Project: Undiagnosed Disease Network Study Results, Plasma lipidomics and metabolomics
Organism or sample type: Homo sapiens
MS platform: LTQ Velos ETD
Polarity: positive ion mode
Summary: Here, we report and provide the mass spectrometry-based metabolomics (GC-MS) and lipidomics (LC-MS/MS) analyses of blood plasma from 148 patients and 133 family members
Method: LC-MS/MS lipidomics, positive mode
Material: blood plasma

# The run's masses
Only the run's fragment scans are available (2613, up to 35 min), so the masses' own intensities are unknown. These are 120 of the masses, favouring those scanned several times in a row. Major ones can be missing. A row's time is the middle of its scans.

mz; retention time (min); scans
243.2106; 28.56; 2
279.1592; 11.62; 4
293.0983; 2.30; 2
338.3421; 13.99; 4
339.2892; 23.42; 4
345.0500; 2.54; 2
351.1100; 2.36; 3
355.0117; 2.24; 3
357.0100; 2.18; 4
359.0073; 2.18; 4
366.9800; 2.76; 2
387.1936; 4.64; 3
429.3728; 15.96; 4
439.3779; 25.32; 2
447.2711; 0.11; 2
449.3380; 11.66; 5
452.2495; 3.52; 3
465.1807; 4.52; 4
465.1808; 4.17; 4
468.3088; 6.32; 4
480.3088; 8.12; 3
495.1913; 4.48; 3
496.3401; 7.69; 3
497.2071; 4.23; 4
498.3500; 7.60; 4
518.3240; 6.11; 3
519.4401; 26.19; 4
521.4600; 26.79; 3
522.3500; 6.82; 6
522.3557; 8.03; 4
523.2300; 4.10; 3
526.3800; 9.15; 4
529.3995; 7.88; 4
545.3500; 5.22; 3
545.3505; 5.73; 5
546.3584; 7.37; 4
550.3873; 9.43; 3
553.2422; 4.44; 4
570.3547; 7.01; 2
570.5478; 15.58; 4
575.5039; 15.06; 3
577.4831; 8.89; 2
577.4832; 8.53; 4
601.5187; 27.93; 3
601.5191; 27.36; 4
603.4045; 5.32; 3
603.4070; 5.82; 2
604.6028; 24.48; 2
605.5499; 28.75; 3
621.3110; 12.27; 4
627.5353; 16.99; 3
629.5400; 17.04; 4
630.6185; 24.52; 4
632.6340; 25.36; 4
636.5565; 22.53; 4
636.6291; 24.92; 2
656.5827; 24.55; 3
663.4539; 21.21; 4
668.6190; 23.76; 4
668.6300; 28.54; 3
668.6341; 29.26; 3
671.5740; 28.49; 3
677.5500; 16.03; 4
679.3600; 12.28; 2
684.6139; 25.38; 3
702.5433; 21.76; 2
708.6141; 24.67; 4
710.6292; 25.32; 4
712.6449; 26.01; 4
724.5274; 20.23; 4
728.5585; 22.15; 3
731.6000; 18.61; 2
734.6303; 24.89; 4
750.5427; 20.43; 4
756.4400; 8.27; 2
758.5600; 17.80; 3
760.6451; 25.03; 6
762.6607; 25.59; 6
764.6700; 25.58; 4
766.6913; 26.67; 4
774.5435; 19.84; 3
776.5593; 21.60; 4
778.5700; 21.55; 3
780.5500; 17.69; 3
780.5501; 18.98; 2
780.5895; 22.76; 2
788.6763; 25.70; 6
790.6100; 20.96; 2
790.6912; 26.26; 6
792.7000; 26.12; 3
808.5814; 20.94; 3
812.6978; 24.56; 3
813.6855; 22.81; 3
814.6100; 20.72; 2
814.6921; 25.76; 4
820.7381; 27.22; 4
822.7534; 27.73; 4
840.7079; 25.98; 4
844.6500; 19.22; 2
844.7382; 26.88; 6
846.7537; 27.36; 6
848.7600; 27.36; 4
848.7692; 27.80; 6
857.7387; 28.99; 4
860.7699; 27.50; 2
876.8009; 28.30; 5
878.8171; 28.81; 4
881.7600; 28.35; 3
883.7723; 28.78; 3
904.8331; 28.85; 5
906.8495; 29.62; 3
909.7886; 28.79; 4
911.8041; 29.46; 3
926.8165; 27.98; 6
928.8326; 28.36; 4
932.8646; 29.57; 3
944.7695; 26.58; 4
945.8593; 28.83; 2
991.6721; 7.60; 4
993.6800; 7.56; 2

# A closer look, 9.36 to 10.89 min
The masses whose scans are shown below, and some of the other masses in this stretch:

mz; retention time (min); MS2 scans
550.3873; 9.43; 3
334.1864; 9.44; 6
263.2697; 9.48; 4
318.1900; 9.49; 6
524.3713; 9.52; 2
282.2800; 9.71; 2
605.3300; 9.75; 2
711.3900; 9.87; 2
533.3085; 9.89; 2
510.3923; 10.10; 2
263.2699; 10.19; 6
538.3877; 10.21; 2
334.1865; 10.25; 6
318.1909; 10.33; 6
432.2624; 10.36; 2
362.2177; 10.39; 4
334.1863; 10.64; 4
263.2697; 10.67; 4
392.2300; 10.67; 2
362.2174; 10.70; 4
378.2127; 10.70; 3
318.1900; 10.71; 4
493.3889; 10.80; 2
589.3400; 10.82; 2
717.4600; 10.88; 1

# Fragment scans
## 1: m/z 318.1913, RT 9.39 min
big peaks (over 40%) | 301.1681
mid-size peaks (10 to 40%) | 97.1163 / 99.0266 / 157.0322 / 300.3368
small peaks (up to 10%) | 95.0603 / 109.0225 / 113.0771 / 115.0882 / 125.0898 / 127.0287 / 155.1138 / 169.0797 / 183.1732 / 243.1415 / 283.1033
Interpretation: Best ion formula, uncertain: C15H28NO6+. A better scan would help confirm this.

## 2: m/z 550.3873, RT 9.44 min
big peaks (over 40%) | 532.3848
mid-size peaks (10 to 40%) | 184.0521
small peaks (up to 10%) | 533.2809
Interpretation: Composition C28H57NO7P+; not identified further. A better scan would help confirm this.

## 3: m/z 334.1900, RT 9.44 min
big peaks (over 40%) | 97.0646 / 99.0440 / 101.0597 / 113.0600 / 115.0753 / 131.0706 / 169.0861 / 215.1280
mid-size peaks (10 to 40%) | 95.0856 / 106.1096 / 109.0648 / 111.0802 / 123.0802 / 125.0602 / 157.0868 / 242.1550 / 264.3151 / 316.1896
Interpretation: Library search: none. No confident formula. By mass alone: 157.0868 C8H13O3+, 131.0706 C6H11O3+, 125.0602 C7H9O2+, 113.0600 C6H9O2+, 95.0856 C7H11+.

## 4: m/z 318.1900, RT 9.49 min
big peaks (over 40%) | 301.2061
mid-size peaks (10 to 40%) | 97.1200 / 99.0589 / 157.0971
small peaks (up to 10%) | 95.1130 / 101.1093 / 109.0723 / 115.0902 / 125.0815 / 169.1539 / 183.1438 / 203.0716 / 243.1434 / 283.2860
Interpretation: Composition C15H28NO6+; not identified further. A better scan would help confirm this. Much of the strong signal is not assigned to this ion.

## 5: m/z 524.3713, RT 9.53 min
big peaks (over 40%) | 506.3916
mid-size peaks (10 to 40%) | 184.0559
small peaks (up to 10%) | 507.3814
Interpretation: Composition C26H55NO7P+; not identified further. A better scan would help confirm this. Much of the strong signal is not assigned to this ion.

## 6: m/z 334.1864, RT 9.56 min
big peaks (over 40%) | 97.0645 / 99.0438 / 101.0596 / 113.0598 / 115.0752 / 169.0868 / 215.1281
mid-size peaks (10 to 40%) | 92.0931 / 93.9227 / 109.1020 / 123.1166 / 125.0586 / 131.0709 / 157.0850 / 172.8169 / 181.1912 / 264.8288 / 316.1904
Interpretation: Best ion formula, uncertain: C15H28NO7+. This spectrum alone may not be enough to confirm it. Confidence 0.81.
Assigned peaks: 97.0645 C6H9O+ | 99.0438 C5H7O2+ | 101.0596 C5H9O2+ | 109.1020 C8H13+ | 113.0598 C6H9O2+ | 115.0752 C6H11O2+ | 123.1166 C9H15+ | 131.0709 C6H11O3+ | 169.0868 C9H13O3+ | 215.1281 C11H19O4+

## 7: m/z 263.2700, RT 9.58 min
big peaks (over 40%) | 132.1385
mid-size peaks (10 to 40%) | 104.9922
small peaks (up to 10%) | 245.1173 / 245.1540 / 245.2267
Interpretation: Best ion formula, uncertain: C14H35N2O2+. Confidence 0.74.
Assigned peaks: 132.1385 C7H18NO+

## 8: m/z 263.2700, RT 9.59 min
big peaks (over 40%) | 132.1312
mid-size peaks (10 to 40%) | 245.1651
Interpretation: Best ion formula, uncertain: C14H35N2O2+. A better scan would help confirm this. Much of the strong signal is not assigned to this ion.

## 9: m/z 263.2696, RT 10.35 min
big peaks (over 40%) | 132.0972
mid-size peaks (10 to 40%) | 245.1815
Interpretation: Best ion formula, uncertain: C14H35N2O2+. A better scan would help confirm this. Much of the strong signal is not assigned to this ion.

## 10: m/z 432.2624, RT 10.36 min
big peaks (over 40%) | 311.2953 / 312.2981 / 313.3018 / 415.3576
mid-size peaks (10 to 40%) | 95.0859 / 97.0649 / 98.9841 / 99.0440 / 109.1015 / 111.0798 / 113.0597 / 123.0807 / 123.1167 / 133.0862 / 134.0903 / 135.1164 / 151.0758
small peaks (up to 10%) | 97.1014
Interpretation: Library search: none. No confident formula. By mass alone: 135.1164 C10H15+, 133.0862 C6H13O3+, 123.1167 C9H15+, 123.0807 C8H11O+, 109.1015 C8H13+, 97.1014 C7H13+, 95.0859 C7H11+. Often a marker: 133.0862 (polyethylene glycol unit); isomers are possible.

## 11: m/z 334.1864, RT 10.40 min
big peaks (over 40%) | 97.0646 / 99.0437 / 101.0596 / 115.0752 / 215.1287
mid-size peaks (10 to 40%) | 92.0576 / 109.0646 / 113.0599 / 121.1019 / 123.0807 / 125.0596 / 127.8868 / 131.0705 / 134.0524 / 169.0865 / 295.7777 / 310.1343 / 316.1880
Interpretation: Best ion formula, uncertain: C15H28NO7+. This spectrum alone may not be enough to confirm it. Confidence 0.82.
Assigned peaks: 97.0646 C6H9O+ | 99.0437 C5H7O2+ | 101.0596 C5H9O2+ | 109.0646 C7H9O+ | 113.0599 C6H9O2+ | 115.0752 C6H11O2+ | 121.1019 C9H13+ | 123.0807 C8H11O+ | 125.0596 C7H9O2+ | 131.0705 C6H11O3+ | 169.0865 C9H13O3+ | 215.1287 C11H19O4+

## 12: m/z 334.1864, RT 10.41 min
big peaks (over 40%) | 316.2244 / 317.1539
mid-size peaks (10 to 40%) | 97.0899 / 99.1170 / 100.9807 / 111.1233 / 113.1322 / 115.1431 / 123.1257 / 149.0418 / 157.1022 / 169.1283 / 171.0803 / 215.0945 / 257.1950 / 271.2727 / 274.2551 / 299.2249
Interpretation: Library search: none. No confident formula. By mass alone: 157.1022 C12H13+, 113.1322 C8H17+, 99.1170 C7H15+.

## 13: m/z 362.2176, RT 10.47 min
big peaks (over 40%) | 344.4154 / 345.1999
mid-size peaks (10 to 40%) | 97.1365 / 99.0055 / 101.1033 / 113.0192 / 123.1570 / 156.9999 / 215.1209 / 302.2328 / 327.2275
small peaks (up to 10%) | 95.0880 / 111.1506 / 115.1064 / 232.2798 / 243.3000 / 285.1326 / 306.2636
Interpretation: Composition C17H32NO7+; not identified further. A better scan would help confirm this.

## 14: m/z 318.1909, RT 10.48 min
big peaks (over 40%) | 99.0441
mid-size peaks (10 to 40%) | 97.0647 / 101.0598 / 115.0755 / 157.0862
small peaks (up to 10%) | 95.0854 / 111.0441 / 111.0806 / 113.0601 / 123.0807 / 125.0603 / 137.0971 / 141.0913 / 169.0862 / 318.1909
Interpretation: Likely formula C15H24O6 ([M+NH4]+, ion C15H28NO6+). Confidence 0.87.
Structure candidates for C15H24O6 [M+NH4]+, most likely first: CC=COC1C(C2COC(C)(C)O2)OC2OC(C)(C)OC21 (0.11) | not listed (0.89)
Assigned peaks: 95.0854 C7H11+ | 97.0647 C6H9O+ | 99.0441 C5H7O2+ | 101.0598 C5H9O2+ | 111.0441 C6H7O2+ | 111.0806 C7H11O+ | 113.0601 C6H9O2+ | 115.0755 C6H11O2+ | 123.0807 C8H11O+ | 125.0603 C7H9O2+ | 137.0971 C9H13O+ | 141.0913 C8H13O2+ | 157.0862 C8H13O3+ | 169.0862 C9H13O3+ | 318.1909 C15H28NO6+ precursor

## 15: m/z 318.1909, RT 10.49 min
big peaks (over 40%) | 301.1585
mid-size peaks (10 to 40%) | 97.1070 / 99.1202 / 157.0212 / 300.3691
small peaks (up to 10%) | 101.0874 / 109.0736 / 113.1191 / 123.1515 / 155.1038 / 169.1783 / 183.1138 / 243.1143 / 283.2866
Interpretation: Best ion formula, uncertain: C15H28NO6+. A better scan would help confirm this. Much of the strong signal is not assigned to this ion.

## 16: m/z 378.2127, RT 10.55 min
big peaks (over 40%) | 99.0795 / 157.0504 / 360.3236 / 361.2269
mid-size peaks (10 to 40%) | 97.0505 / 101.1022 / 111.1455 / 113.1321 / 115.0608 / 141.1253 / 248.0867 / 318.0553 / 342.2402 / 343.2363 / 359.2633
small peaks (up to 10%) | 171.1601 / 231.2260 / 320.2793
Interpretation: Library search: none. No confident formula. By mass alone: 171.1601 C8H19N4+, 113.1321 C8H17+, 97.0505 C3H5N4+.

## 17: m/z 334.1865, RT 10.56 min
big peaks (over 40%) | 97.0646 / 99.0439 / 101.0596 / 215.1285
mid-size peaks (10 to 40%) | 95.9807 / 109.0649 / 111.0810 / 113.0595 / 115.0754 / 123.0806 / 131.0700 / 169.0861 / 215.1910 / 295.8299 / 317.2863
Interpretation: Best ion formula, uncertain: C15H28NO7+. This spectrum alone may not be enough to confirm it. Confidence 0.81.
Assigned peaks: 97.0646 C6H9O+ | 99.0439 C5H7O2+ | 101.0596 C5H9O2+ | 109.0649 C7H9O+ | 111.0810 C7H11O+ | 113.0595 C6H9O2+ | 115.0754 C6H11O2+ | 123.0806 C8H11O+ | 131.0700 C6H11O3+ | 169.0861 C9H13O3+ | 215.1285 C11H19O4+

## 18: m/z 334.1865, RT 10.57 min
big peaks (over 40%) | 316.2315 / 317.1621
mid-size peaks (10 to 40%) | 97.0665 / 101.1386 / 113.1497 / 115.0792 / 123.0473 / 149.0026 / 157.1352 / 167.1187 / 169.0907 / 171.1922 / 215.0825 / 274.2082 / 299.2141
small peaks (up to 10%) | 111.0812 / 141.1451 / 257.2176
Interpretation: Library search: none. No confident formula. By mass alone: 167.1187 C9H15N2O+, 111.0812 C7H11O+.

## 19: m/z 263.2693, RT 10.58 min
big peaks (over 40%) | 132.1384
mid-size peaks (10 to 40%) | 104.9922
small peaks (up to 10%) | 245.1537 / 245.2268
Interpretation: Best ion formula, uncertain: C14H35N2O2+. Confidence 0.74.
Assigned peaks: 132.1384 C7H18NO+

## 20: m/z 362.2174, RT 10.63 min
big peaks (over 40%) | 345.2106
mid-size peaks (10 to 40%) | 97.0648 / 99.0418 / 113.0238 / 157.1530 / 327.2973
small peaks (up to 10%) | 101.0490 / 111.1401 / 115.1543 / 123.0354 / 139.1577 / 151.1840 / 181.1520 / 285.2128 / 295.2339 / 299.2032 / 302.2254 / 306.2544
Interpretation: Composition C17H32NO7+; not identified further. A better scan would help confirm this.

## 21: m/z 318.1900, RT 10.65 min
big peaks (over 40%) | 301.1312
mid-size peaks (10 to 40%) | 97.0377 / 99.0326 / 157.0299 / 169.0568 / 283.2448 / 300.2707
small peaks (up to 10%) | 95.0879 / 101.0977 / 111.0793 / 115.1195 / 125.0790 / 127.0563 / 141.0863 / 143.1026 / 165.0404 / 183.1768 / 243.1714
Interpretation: Composition C15H28NO6+; not identified further. A better scan would help confirm this.

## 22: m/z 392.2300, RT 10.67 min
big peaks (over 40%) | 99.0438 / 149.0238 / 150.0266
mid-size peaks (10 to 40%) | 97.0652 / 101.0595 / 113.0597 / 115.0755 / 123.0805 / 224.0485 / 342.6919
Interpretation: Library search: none. No confident formula. By mass alone: 115.0755 C6H11O2+, 97.0652 C6H9O+.

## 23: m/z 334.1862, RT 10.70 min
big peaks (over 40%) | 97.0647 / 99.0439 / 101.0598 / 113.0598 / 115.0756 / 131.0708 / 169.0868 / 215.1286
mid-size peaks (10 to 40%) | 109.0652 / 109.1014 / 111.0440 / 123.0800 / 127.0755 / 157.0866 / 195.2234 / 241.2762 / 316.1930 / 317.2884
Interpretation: Best ion formula, uncertain: C15H28NO7+. This spectrum alone may not be enough to confirm it. Confidence 0.82.
Assigned peaks: 97.0647 C6H9O+ | 99.0439 C5H7O2+ | 101.0598 C5H9O2+ | 109.0652 C7H9O+ | 109.1014 C8H13+ | 111.0440 C6H7O2+ | 113.0598 C6H9O2+ | 115.0756 C6H11O2+ | 123.0800 C8H11O+ | 127.0755 C7H11O2+ | 131.0708 C6H11O3+ | 157.0866 C8H13O3+ | 169.0868 C9H13O3+ | 215.1286 C11H19O4+

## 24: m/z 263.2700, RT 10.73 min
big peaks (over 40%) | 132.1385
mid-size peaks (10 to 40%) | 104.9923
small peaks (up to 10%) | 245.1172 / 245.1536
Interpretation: Best ion formula, uncertain: C14H35N2O2+. Confidence 0.74.
Assigned peaks: 132.1385 C7H18NO+

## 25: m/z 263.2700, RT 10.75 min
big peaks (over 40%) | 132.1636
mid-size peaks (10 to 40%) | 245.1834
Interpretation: Best ion formula, uncertain: C14H35N2O2+. A better scan would help confirm this. Much of the strong signal is not assigned to this ion.

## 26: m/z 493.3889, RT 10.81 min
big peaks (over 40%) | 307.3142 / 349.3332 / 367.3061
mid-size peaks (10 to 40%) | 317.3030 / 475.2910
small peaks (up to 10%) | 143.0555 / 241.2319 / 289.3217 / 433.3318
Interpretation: Best ion formula, uncertain: C30H53O5+. A better scan would help confirm this. Much of the strong signal is not assigned to this ion.

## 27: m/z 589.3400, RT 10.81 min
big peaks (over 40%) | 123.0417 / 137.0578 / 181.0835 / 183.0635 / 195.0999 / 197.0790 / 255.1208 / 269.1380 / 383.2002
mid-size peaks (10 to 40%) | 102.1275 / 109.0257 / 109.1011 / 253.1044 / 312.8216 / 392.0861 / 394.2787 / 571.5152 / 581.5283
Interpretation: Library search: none. No confident formula. By mass alone: 109.1011 C8H13+, 102.1275 C6H16N+.

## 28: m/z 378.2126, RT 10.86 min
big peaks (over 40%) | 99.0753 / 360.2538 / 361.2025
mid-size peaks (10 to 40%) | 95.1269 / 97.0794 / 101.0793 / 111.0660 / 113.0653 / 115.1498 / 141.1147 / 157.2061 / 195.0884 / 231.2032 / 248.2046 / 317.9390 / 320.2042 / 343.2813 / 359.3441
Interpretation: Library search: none. No confident formula. By mass alone: 111.0660 C4H7N4+.

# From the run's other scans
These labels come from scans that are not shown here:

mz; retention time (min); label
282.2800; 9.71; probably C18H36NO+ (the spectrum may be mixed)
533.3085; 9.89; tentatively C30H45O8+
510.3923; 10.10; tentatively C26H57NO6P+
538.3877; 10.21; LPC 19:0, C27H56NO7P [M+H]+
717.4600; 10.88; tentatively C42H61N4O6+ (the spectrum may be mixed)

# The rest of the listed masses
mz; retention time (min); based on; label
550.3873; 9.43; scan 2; probably C28H57NO7P+
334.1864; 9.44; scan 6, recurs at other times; tentatively C15H28NO7+ (perhaps background, or a peak's tail)
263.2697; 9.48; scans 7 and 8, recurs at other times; tentatively C14H35N2O2+ (perhaps background, or a peak's tail)
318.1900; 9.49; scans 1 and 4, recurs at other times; tentatively C15H28NO6+ (perhaps background, or a peak's tail)
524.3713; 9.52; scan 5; probably C26H55NO7P+ (the spectrum may be mixed)
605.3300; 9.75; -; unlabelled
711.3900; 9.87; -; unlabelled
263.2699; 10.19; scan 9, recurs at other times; tentatively C14H35N2O2+ (the spectrum may be mixed) (perhaps background, or a peak's tail)
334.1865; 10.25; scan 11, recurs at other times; tentatively C15H28NO7+ (perhaps background, or a peak's tail)
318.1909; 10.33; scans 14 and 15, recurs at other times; probably C15H24O6 [M+NH4]+ (perhaps background, or a peak's tail)
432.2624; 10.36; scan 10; unlabelled
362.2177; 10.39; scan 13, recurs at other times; probably C17H32NO7+ (perhaps background, or a peak's tail)
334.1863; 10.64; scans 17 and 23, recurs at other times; tentatively C15H28NO7+ (perhaps background, or a peak's tail)
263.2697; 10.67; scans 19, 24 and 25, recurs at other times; tentatively C14H35N2O2+ (perhaps background, or a peak's tail)
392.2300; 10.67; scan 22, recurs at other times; unlabelled (perhaps background, or a peak's tail)
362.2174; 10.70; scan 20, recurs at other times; probably C17H32NO7+ (perhaps background, or a peak's tail)
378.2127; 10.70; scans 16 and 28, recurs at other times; unlabelled (perhaps background, or a peak's tail)
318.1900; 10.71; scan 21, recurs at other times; probably C15H28NO6+ (perhaps background, or a peak's tail)
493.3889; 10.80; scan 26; tentatively C30H53O5+ (the spectrum may be mixed)
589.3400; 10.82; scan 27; unlabelled